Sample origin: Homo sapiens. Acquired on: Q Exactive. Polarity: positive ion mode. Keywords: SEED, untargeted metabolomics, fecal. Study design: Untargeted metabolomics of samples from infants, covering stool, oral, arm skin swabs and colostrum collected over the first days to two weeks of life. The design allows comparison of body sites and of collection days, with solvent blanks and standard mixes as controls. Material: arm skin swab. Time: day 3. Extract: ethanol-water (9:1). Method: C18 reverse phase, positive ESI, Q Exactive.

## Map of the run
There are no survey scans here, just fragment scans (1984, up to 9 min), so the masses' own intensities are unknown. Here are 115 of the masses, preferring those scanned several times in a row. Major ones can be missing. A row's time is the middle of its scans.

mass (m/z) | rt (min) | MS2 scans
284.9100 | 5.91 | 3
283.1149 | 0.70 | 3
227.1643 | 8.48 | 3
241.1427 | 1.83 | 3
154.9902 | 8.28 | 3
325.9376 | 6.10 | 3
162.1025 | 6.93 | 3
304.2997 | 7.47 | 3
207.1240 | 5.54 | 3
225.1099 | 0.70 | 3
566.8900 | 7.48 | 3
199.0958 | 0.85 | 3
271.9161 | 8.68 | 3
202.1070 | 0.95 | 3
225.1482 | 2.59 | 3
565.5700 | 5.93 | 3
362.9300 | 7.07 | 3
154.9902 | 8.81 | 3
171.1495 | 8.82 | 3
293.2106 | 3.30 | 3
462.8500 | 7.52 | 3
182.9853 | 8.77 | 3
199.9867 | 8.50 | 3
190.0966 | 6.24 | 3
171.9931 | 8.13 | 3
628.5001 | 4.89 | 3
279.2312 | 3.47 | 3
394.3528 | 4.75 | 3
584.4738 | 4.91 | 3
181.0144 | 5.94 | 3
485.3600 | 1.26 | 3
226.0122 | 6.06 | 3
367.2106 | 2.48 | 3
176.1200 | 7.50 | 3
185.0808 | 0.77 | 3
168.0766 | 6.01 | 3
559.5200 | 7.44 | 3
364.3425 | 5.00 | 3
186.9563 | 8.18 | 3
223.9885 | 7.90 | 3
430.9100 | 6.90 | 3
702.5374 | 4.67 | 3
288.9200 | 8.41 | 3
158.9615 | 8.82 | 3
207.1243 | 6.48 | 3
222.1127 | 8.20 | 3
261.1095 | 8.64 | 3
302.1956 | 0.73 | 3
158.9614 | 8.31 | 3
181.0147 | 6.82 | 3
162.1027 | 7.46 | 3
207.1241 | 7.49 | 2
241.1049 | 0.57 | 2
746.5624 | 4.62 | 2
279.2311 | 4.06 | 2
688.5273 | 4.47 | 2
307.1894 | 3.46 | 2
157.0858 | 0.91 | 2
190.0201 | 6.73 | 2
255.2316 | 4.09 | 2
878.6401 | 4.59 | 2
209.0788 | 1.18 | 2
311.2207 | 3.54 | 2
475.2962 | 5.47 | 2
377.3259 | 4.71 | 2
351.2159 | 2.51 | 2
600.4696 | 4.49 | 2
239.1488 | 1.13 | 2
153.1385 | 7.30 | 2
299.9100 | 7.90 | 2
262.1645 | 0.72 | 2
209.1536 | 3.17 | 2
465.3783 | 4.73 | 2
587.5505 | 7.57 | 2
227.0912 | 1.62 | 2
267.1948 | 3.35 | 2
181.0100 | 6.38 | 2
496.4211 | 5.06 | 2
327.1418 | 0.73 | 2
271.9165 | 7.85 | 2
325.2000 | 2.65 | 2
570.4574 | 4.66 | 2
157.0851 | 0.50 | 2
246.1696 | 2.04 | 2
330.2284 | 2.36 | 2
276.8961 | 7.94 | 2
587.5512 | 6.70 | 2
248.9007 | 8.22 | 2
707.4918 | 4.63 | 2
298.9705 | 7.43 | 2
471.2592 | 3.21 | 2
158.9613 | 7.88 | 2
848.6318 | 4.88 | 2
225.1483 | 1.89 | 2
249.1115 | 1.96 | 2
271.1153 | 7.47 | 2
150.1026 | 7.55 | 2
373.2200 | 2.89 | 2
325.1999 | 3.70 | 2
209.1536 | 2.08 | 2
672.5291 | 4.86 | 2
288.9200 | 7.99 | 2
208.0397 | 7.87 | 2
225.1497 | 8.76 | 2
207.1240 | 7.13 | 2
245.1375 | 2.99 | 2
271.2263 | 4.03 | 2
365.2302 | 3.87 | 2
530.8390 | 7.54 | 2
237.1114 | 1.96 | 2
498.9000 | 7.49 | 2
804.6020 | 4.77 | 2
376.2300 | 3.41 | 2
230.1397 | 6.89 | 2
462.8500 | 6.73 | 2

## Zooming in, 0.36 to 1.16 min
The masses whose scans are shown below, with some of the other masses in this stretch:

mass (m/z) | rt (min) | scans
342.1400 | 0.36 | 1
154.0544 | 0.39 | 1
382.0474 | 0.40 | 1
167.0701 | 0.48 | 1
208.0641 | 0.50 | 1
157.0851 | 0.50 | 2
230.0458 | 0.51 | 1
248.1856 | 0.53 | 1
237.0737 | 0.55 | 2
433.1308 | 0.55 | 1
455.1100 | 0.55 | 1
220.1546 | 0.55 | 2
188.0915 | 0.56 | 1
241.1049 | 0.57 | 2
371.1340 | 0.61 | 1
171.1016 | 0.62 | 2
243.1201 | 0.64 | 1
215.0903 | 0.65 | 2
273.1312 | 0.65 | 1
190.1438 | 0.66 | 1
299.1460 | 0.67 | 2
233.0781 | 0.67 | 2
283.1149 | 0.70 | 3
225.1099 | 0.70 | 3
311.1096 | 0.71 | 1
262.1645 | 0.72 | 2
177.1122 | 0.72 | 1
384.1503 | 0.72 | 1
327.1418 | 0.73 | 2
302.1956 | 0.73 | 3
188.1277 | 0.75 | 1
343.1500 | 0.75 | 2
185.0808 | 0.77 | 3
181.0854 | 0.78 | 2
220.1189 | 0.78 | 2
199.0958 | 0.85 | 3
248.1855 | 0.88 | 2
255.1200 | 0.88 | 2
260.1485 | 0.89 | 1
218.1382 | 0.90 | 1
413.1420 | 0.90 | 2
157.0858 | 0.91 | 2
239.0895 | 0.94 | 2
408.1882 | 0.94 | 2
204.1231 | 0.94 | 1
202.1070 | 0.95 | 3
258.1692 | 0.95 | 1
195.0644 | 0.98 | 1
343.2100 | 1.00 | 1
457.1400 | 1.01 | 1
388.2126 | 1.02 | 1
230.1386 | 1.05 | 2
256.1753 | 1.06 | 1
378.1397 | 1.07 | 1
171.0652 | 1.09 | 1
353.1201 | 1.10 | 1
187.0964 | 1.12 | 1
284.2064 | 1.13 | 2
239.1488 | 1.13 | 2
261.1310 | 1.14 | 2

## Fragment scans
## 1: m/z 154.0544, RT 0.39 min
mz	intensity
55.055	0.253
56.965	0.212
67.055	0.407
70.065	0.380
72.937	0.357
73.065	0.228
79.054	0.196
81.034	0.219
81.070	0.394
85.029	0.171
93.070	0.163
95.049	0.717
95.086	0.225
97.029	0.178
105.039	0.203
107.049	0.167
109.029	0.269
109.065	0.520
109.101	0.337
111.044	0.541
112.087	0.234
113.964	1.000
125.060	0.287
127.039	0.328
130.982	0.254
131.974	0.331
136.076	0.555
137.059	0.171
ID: Fragments with one fitting formula: 93.070 C7H9+, 81.070 C6H9+, 79.054 C6H7+, 73.065 C4H9O+. Formula: undetermined. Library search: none.

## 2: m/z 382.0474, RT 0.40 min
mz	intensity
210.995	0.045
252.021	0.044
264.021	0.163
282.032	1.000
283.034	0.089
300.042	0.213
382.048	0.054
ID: Formula candidates: C16H11F3N3O3S+, score 0.55. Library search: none.

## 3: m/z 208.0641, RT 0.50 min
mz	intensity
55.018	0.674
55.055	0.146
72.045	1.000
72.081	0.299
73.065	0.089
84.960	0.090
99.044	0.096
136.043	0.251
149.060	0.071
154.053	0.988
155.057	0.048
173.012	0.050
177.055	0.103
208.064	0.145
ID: 2-Acrylamido-2-methyl-1-propanesulfonic acid, C7H13NO4S, [M+H]+, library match (level 2). SMILES C(=C)C(=O)NC(C)(C)CS(=O)(=O)O.
Annotated peaks:
208.064 = C7H14NO4S+ precursor
154.053 = C4H12NO3S+ (C3H2O lost)
136.043 = C4H10NO2S+ (C3H4O2 lost)
73.065 = C4H9O+
72.081 = C4H10N+
72.045 = C3H6NO+
55.055 = C4H7+
55.018 = C3H3O+

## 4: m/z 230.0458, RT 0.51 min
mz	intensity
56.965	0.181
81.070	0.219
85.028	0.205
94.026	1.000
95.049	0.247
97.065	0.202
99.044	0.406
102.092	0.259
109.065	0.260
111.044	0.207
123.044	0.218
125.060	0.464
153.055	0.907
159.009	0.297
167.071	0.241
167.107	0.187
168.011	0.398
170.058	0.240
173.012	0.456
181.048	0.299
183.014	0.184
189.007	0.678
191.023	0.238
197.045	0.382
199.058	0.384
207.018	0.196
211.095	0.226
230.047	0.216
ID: Elutes with scan 3, and together they fit one molecule, C7H13NO4S, as [M+H]+ there and [M+Na]+ here. C7H13NO4S, seen as [M+Na]+; assigned to 2-Acrylamido-2-methyl-1-propanesulfonic acid, C=CC(=O)NC(C)(C)CS(=O)(=O)O. This ion alone may not settle the call. (p = 0.93).
Annotated peaks:
230.047 = C7H13NNaO4S+ precursor
181.048 = C7H10NaO4+ (H3NS lost)
159.009 = C4H8NaO3S+ (C3H5NO lost)
125.060 = C7H9O2+
123.044 = C7H7O2+
111.044 = C6H7O2+
109.065 = C7H9O+
102.092 = C5H12NO+
99.044 = C5H7O2+
97.065 = C6H9O+
95.049 = C6H7O+
94.026 = C3H5NNaO+
85.028 = C4H5O2+
81.070 = C6H9+

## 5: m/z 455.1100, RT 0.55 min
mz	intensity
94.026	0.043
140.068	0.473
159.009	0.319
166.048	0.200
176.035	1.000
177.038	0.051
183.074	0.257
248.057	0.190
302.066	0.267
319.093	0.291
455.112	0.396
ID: Best ion formula, uncertain: C14H28N2NaO9S2+. This ion alone may not settle the call. (p = 0.67).
Annotated peaks:
455.112 = C14H28N2NaO9S2+ precursor
319.093 = C10H20N2NaO6S+
302.066 = C10H17NNaO6S+
183.074 = C6H12N2NaO3+
166.048 = C6H9NNaO3+
159.009 = C4H8NaO3S+
140.068 = C5H11NNaO2+
94.026 = C3H5NNaO+

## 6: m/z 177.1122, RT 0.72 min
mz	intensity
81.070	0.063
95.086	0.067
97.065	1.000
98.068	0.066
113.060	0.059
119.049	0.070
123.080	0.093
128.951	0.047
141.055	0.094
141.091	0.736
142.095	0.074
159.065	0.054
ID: Likely formula C8H16O4 ([M+H]+, ion C8H17O4+). (p = 0.96).
Possible structures for C8H16O4 [M+H]+ (probability):
CC(O)C1(O)CCC(O)OC1C (in silico), p=18%
2,3-Dihydropyrenophorolic acid, CC(O)CCC(O)CCC(=O)O, p=4%
not listed, p=78%
Annotated peaks:
141.091 = C8H13O2+ (2 H2O lost)
113.060 = C6H9O2+
97.065 = C6H9O+
95.086 = C7H11+
81.070 = C6H9+

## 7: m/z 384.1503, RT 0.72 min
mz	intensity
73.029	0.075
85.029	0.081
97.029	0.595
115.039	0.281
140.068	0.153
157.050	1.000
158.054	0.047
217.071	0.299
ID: Likely formula C14H22O11 ([M+NH4]+, ion C14H26NO11+). (p = 0.99). Likely class: Organooxygen compounds.
Annotated peaks:
217.071 = C9H13O6+
157.050 = C7H9O4+
115.039 = C5H7O3+
97.029 = C5H5O2+
85.029 = C4H5O2+
73.029 = C3H5O2+

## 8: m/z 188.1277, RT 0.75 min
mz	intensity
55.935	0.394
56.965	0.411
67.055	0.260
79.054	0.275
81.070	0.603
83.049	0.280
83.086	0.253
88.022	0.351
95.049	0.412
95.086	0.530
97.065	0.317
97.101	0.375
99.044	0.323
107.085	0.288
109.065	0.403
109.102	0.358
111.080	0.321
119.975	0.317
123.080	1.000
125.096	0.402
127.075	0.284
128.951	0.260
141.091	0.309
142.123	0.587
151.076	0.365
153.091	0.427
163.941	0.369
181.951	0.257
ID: Ion formula C9H18NO3+; adduct and structure open. (p = 1.00).
Annotated peaks:
153.091 = C9H13O2+ (H2O + NH3 lost)
141.091 = C8H13O2+ (CH5NO lost)
127.075 = C7H11O2+ (C2H7NO lost)
111.080 = C7H11O+ (C2H7NO2 lost)
109.102 = C8H13+ (CH5NO3 lost)
109.065 = C7H9O+
107.085 = C8H11+
99.044 = C5H7O2+ (C4H11NO lost)
97.101 = C7H13+ (C2H5NO3 lost)
97.065 = C6H9O+ (C3H9NO2 lost)
95.086 = C7H11+ (C2H7NO3 lost)
95.049 = C6H7O+
83.086 = C6H11+
83.049 = C5H7O+
81.070 = C6H9+
79.054 = C6H7+
67.055 = C5H7+

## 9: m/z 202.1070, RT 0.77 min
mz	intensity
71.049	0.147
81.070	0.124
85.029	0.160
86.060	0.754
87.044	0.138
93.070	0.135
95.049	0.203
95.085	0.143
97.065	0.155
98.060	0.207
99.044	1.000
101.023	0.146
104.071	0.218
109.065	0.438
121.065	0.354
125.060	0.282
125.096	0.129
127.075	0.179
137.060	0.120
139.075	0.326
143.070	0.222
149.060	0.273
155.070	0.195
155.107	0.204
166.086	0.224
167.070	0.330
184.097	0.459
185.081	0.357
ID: Ion formula C9H16NO4+; adduct and structure open. (p = 1.00).
Annotated peaks:
185.081 = C9H13O4+ (NH3 lost)
184.097 = C9H14NO3+ (H2O lost)
167.070 = C9H11O3+ (H2O + NH3 lost)
166.086 = C9H12NO2+ (2 H2O lost)
155.070 = C8H11O3+ (CH5NO lost)
149.060 = C9H9O2+ (2 H2O + NH3 lost)
143.070 = C7H11O3+ (C2H5NO lost)
139.075 = C8H11O2+ (CH5NO2 lost)
137.060 = C8H9O2+
127.075 = C7H11O2+ (C2H5NO2 lost)
125.060 = C7H9O2+ (C2H7NO2 lost)
121.065 = C8H9O+
109.065 = C7H9O+ (C2H7NO3 lost)
104.071 = C4H10NO2+ (C5H6O2 lost)
101.023 = C4H5O3+
99.044 = C5H7O2+
98.060 = C5H8NO+
97.065 = C6H9O+
95.085 = C7H11+
95.049 = C6H7O+
93.070 = C7H9+
87.044 = C4H7O2+
86.060 = C4H8NO+
85.029 = C4H5O2+
81.070 = C6H9+
71.049 = C4H7O+

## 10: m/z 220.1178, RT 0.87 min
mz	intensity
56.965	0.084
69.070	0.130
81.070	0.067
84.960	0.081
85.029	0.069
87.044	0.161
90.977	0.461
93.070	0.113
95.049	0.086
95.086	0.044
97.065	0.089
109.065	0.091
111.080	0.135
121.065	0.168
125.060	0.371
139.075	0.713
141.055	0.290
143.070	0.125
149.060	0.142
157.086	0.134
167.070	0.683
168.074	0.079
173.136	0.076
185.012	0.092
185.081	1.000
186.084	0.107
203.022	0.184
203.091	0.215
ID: Likely formula C9H14O5 ([M+NH4]+, ion C9H18NO5+). (p = 0.98).
Annotated peaks:
203.091 = C9H15O5+ (NH3 lost)
185.081 = C9H13O4+ (H2O + NH3 lost)
167.070 = C9H11O3+ (2 H2O + NH3 lost)
157.086 = C8H13O3+ (CH5NO2 lost)
149.060 = C9H9O2+
143.070 = C7H11O3+ (C2H7NO2 lost)
141.055 = C7H9O3+
139.075 = C8H11O2+
125.060 = C7H9O2+
121.065 = C8H9O+
111.080 = C7H11O+
109.065 = C7H9O+
97.065 = C6H9O+
95.086 = C7H11+
95.049 = C6H7O+
93.070 = C7H9+
87.044 = C4H7O2+
85.029 = C4H5O2+
81.070 = C6H9+
69.070 = C5H9+

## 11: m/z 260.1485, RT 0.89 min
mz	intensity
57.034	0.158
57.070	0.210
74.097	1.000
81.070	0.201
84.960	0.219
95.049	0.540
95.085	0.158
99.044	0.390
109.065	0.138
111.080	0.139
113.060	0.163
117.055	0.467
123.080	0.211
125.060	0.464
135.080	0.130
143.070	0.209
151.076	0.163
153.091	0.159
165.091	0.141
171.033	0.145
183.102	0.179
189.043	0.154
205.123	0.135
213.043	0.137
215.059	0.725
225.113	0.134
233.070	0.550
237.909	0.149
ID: Ion formula C12H22NO5+; adduct and structure open. (p = 0.98).
Annotated peaks:
225.113 = C12H17O4+ (H2O + NH3 lost)
183.102 = C10H15O3+ (C2H7NO2 lost)
165.091 = C10H13O2+
153.091 = C9H13O2+
151.076 = C9H11O2+
143.070 = C7H11O3+
135.080 = C9H11O+
125.060 = C7H9O2+
117.055 = C5H9O3+
113.060 = C6H9O2+
111.080 = C7H11O+
109.065 = C7H9O+
99.044 = C5H7O2+
95.085 = C7H11+
95.049 = C6H7O+
81.070 = C6H9+
57.070 = C4H9+
57.034 = C3H5O+

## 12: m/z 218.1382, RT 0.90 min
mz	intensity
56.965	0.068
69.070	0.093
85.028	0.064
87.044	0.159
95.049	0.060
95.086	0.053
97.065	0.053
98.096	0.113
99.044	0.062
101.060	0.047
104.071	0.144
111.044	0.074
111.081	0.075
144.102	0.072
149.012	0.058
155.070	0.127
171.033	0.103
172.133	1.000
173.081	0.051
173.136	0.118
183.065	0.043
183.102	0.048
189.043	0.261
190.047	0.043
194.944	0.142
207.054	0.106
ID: Ion formula C10H20NO4+; adduct and structure open. (p = 1.00).
Annotated peaks:
183.102 = C10H15O3+ (H2O + NH3 lost)
173.081 = C8H13O4+ (C2H7N lost)
172.133 = C9H18NO2+ (CH2O2 lost)
155.070 = C8H11O3+
144.102 = C7H14NO2+ (C3H6O2 lost)
111.081 = C7H11O+
111.044 = C6H7O2+
104.071 = C4H10NO2+
101.060 = C5H9O2+
99.044 = C5H7O2+
98.096 = C6H12N+
97.065 = C6H9O+
95.086 = C7H11+
95.049 = C6H7O+
87.044 = C4H7O2+
85.028 = C4H5O2+
69.070 = C5H9+

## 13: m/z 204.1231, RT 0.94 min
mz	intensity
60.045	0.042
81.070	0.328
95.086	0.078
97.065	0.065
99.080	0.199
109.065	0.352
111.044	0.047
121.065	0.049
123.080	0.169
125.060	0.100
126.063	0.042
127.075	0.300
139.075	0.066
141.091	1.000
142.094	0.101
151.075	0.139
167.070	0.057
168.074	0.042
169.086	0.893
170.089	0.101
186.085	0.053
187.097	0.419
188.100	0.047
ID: Likely formula C9H14O4 ([M+NH4]+, ion C9H18NO4+). (p = 0.99).
Annotated peaks:
187.097 = C9H15O4+ (NH3 lost)
169.086 = C9H13O3+ (H2O + NH3 lost)
151.075 = C9H11O2+ (2 H2O + NH3 lost)
141.091 = C8H13O2+ (CH5NO2 lost)
139.075 = C8H11O2+
127.075 = C7H11O2+ (C2H7NO2 lost)
125.060 = C7H9O2+
121.065 = C8H9O+
111.044 = C6H7O2+
109.065 = C7H9O+
99.080 = C6H11O+
97.065 = C6H9O+
95.086 = C7H11+
81.070 = C6H9+

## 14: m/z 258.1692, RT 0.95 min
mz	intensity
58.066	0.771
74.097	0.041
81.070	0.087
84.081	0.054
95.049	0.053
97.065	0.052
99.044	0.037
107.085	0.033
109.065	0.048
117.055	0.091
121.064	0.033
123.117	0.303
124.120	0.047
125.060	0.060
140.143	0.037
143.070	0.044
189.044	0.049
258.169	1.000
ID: Ion formula C13H24NO4+; adduct and structure open. (p = 0.99).
Annotated peaks:
258.169 = C13H24NO4+ precursor
143.070 = C7H11O3+
140.143 = C9H18N+
125.060 = C7H9O2+
123.117 = C9H15+
121.064 = C8H9O+
117.055 = C5H9O3+
109.065 = C7H9O+
107.085 = C8H11+
99.044 = C5H7O2+
97.065 = C6H9O+
95.049 = C6H7O+
84.081 = C5H10N+
81.070 = C6H9+
74.097 = C4H12N+
58.066 = C3H8N+

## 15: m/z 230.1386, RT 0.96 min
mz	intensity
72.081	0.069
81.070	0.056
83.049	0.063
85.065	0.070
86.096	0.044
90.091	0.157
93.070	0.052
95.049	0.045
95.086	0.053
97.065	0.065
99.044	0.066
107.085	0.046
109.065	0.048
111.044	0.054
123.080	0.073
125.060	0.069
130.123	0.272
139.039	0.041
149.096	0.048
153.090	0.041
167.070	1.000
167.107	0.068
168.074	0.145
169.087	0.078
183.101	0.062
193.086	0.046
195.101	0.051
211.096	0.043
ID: Ion formula C11H20NO4+; adduct and structure open. (p = 1.00).
Annotated peaks:
195.101 = C11H15O3+ (H2O + NH3 lost)
183.101 = C10H15O3+ (CH5NO lost)
169.087 = C9H13O3+ (C2H7NO lost)
167.107 = C10H15O2+ (CH5NO2 lost)
167.070 = C9H11O3+
153.090 = C9H13O2+ (C2H7NO2 lost)
149.096 = C10H13O+
125.060 = C7H9O2+
111.044 = C6H7O2+
109.065 = C7H9O+
107.085 = C8H11+
99.044 = C5H7O2+
97.065 = C6H9O+
95.086 = C7H11+
95.049 = C6H7O+
93.070 = C7H9+
85.065 = C5H9O+
83.049 = C5H7O+
81.070 = C6H9+

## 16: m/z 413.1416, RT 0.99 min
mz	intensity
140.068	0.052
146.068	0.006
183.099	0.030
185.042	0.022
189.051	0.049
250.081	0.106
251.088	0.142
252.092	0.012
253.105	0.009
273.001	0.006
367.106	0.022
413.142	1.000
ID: Likely formula C17H26O10 ([M+Na]+, ion C17H26NaO10+). (p = 0.97).
Possible structures for C17H26O10 [M+Na]+ (probability):
COc1cc(CC(O)CO)cc(OC)c1OC1OC(CO)C(O)C(O)C1O, p=48%
not listed, p=52%
Annotated peaks:
413.142 = C17H26NaO10+ precursor
253.105 = C11H18NaO5+
251.088 = C11H16NaO5+
250.081 = C11H15NaO5+•
189.051 = C9H10NaO3+
185.042 = C6H10NaO5+
183.099 = C8H16NaO3+

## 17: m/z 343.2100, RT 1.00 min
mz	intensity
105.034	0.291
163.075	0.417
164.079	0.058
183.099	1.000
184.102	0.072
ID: Ion formula C16H32NaO6+; adduct and structure open. (p = 0.97).
Annotated peaks:
183.099 = C8H16NaO3+
163.075 = C10H11O2+
105.034 = C7H5O+

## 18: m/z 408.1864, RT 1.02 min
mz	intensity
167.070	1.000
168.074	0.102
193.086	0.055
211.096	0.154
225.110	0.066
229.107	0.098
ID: Comes out with scan 16, and together they fit one molecule, C17H26O10, as [M+Na]+ there and [M+NH4]+ here. [M+NH4]+ of C17H26O10; a weak lead is COc1cc(CC(O)CO)cc(OC)c1OC1OC(CO)C(O)C(O)C1O or something close to it. (p = 0.53).
Annotated peaks:
229.107 = C11H17O5+
211.096 = C11H15O4+
193.086 = C11H13O3+
167.070 = C9H11O3+

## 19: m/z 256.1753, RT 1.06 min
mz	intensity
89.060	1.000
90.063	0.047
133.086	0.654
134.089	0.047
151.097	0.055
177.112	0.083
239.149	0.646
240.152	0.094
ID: C10H22O6, seen as [M+NH4]+; assigned to pentaethylene glycol, OCCOCCOCCOCCOCCO. (p = 0.90). Likely class: Organooxygen compounds.
Possible structures for C10H22O6 [M+NH4]+ (probability):
pentaethylene glycol, OCCOCCOCCOCCOCCO, p=90%
not listed, p=10%
Annotated peaks:
239.149 = C10H23O6+ (NH3 lost)
177.112 = C8H17O4+
151.097 = C6H15O4+
133.086 = C6H13O3+
89.060 = C4H9O2+

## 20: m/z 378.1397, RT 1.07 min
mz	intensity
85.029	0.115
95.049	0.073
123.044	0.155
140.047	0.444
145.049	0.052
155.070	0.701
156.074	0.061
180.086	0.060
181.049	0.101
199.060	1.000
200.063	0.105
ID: [M+NH4]+ of C15H20O10: Glucosyringic acid, COc1cc(C(=O)O)cc(OC)c1OC1OC(CO)C(O)C(O)C1O, or an isomer much like it. (p = 0.94). Likely class: Tannins.
Possible structures for C15H20O10 [M+NH4]+ (probability):
Glucosyringic acid, COc1cc(C(=O)O)cc(OC)c1OC1OC(CO)C(O)C(O)C1O, p=40%
Benzoic acid + 1O, 2MeO, O-Hex, COc1cc(C(=O)OC2OC(CO)C(O)C(O)C2O)cc(OC)c1O, p=12%
not listed, p=48%
Annotated peaks:
199.060 = C9H11O5+
181.049 = C9H9O4+
180.086 = C6H14NO5+
155.070 = C8H11O3+
145.049 = C6H9O4+
140.047 = C7H8O3+•
123.044 = C7H7O2+
95.049 = C6H7O+
85.029 = C4H5O2+

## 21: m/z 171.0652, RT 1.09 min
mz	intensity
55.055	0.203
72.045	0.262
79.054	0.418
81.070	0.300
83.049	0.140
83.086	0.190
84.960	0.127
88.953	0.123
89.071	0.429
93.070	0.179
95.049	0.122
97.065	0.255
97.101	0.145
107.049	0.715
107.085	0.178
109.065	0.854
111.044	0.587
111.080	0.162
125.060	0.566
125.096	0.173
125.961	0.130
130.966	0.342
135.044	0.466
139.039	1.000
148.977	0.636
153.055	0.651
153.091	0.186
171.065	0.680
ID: Ion formula C8H11O4+; adduct and structure open. (p = 1.00).
Annotated peaks:
171.065 = C8H11O4+ precursor
153.055 = C8H9O3+ (H2O lost)
139.039 = C7H7O3+ (CH4O lost)
135.044 = C8H7O2+ (2 H2O lost)
125.060 = C7H9O2+ (CH2O2 lost)
111.044 = C6H7O2+ (C2H4O2 lost)
109.065 = C7H9O+ (CH2O3 lost)
107.049 = C7H7O+ (CH2O2 + H2O lost)
97.065 = C6H9O+ (C2H2O3 lost)
95.049 = C6H7O+ (C2H4O3 lost)
93.070 = C7H9+ (CH2O4 lost)
83.086 = C6H11+ (C2O4 lost)
83.049 = C5H7O+ (C3H4O3 lost)
81.070 = C6H9+ (C2H2O4 lost)
79.054 = C6H7+ (C2H4O4 lost)
55.055 = C4H7+

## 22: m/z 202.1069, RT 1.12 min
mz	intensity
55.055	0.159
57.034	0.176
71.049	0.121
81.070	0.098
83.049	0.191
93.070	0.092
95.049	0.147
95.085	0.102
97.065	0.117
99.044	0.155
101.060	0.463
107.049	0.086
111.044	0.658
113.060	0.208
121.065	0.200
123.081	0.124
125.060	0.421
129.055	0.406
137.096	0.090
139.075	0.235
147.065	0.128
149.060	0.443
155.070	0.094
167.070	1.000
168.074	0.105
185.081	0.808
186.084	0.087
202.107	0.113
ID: Ion formula C9H16NO4+; adduct and structure open. (p = 0.99).
Annotated peaks:
202.107 = C9H16NO4+ precursor
185.081 = C9H13O4+ (NH3 lost)
167.070 = C9H11O3+ (H2O + NH3 lost)
155.070 = C8H11O3+ (CH5NO lost)
149.060 = C9H9O2+ (2 H2O + NH3 lost)
147.065 = C6H11O4+ (C3H5N lost)
139.075 = C8H11O2+ (CH5NO2 lost)
129.055 = C6H9O3+ (C3H7NO lost)
125.060 = C7H9O2+ (C2H7NO2 lost)
121.065 = C8H9O+
113.060 = C6H9O2+ (C3H7NO2 lost)
111.044 = C6H7O2+ (C3H9NO2 lost)
107.049 = C7H7O+
101.060 = C5H9O2+
99.044 = C5H7O2+
97.065 = C6H9O+
95.085 = C7H11+
95.049 = C6H7O+
93.070 = C7H9+
83.049 = C5H7O+
81.070 = C6H9+
71.049 = C4H7O+
57.034 = C3H5O+
55.055 = C4H7+

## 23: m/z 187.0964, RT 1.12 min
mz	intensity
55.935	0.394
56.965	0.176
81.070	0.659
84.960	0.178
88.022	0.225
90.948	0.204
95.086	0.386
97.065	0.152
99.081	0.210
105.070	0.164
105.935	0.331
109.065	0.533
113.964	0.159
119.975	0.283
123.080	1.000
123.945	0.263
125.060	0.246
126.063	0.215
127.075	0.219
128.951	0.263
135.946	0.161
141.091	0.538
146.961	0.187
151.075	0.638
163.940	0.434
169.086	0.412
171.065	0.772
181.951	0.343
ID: Ion formula C9H15O4+; adduct and structure open. Possibly formed in the source. (p = 1.00).
Annotated peaks:
171.065 = C8H11O4+ (CH4 lost)
169.086 = C9H13O3+ (H2O lost)
151.075 = C9H11O2+ (2 H2O lost)
141.091 = C8H13O2+ (CH2O2 lost)
127.075 = C7H11O2+ (C2H4O2 lost)
125.060 = C7H9O2+ (C2H6O2 lost)
109.065 = C7H9O+ (C2H6O3 lost)
105.070 = C8H9+
99.081 = C6H11O+ (C3H4O3 lost)
97.065 = C6H9O+ (C3H6O3 lost)
95.086 = C7H11+ (C2H4O4 lost)
81.070 = C6H9+

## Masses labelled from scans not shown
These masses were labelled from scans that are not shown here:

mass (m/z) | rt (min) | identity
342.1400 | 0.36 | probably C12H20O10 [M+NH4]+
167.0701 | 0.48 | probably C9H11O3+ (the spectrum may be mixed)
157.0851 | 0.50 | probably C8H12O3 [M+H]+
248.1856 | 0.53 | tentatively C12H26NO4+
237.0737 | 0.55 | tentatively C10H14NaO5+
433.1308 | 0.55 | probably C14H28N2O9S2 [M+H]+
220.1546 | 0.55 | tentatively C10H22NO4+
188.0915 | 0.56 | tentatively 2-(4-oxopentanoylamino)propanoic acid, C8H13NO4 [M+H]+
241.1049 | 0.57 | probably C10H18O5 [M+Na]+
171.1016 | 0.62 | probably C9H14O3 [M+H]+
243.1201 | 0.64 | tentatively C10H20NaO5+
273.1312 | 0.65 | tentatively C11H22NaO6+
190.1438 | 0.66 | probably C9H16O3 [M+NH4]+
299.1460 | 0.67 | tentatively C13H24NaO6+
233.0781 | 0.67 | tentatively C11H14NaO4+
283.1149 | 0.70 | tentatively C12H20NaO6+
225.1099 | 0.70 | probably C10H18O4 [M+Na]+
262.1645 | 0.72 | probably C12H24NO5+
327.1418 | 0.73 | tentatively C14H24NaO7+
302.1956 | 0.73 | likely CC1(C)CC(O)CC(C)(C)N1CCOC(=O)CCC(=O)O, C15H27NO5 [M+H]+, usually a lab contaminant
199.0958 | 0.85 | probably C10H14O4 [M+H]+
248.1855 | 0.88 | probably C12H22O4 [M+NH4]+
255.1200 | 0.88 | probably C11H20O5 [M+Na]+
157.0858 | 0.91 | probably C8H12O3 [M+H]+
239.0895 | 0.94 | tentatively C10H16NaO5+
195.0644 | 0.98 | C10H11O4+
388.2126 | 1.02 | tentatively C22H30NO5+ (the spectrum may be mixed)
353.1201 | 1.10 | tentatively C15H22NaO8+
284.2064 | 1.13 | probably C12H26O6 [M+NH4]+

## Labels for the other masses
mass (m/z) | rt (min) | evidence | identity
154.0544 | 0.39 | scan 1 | unlabelled
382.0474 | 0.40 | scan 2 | unlabelled
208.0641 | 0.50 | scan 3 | putatively 2-Acrylamido-2-methyl-1-propanesulfonic acid, C7H13NO4S [M+H]+
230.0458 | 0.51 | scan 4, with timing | probably [M+Na]+ of the molecule that gives 208.0641 (putatively 2-Acrylamido-2-methyl-1-propanesulfonic acid)
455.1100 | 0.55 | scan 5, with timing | probably [M+Na]+ of the molecule that gives 433.1308 (C14H28N2O9S2)
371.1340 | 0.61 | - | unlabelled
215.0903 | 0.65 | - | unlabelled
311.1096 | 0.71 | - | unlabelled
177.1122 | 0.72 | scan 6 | probably C8H16O4 [M+H]+
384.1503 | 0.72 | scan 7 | probably C14H22O11 [M+NH4]+
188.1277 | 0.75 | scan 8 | C9H18NO3+
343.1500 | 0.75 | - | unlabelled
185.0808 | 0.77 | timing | probably [M+H-H2O]+ of the molecule that gives 220.1189 (C9H14O5)
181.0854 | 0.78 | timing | probably [M+H-H2O]+ of the molecule that gives 199.0958 (C10H14O4)
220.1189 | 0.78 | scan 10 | probably C9H14O5 [M+NH4]+
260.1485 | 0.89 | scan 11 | C12H22NO5+
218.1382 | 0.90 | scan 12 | C10H20NO4+
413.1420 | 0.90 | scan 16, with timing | probably [M+Na]+ of the molecule that gives 408.1882 (tentatively COc1cc(CC(O)CO)cc(OC)c1OC1OC(CO)C(O)C(O)C1O or an isomer)
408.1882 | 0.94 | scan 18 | tentatively COc1cc(CC(O)CO)cc(OC)c1OC1OC(CO)C(O)C(O)C1O or an isomer, C17H26O10 [M+NH4]+
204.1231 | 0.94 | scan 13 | probably C9H14O4 [M+NH4]+
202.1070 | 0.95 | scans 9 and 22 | C9H16NO4+
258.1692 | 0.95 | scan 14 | C13H24NO4+
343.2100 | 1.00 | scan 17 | C16H32NaO6+
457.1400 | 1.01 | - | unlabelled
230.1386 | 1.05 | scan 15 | C11H20NO4+
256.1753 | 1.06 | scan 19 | pentaethylene glycol, C10H22O6 [M+NH4]+, usually a lab contaminant
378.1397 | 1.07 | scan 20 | Glucosyringic acid or an isomer, C15H20O10 [M+NH4]+
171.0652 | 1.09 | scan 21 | C8H11O4+
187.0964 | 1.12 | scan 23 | C9H15O4+
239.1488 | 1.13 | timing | probably [M+H]+ of the molecule that gives 256.1753 (pentaethylene glycol), usually a lab contaminant
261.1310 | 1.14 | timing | probably [M+Na]+ of the molecule that gives 256.1753 (pentaethylene glycol), usually a lab contaminant

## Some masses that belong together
- At 0.50 min, 2 masses probably come from one molecule, putatively 2-Acrylamido-2-methyl-1-propanesulfonic acid (C7H13NO4S): 208.0641 [M+H]+ and 230.0458 [M+Na]+.
- At 0.55 min, 2 masses probably come from one molecule, C14H28N2O9S2: 433.1308 [M+H]+ and 455.1100 [M+Na]+.
- At 0.78 min, 2 masses probably come from one molecule, C9H14O5: 220.1189 [M+NH4]+ and 185.0808 [M+H-H2O]+.
- At 0.85 min, 2 masses probably come from one molecule, C10H14O4: 199.0958 [M+H]+ and 181.0854 [M+H-H2O]+.
- At 0.94 min, 2 masses probably come from one molecule, tentatively COc1cc(CC(O)CO)cc(OC)c1OC1OC(CO)C(O)C(O)C1O or an isomer (C17H26O10): 408.1882 [M+NH4]+ and 413.1420 [M+Na]+.
- At 1.06 min, 3 masses probably come from one molecule, pentaethylene glycol (C10H22O6), usually a lab contaminant: 256.1753 [M+NH4]+, 239.1488 [M+H]+ and 261.1310 [M+Na]+.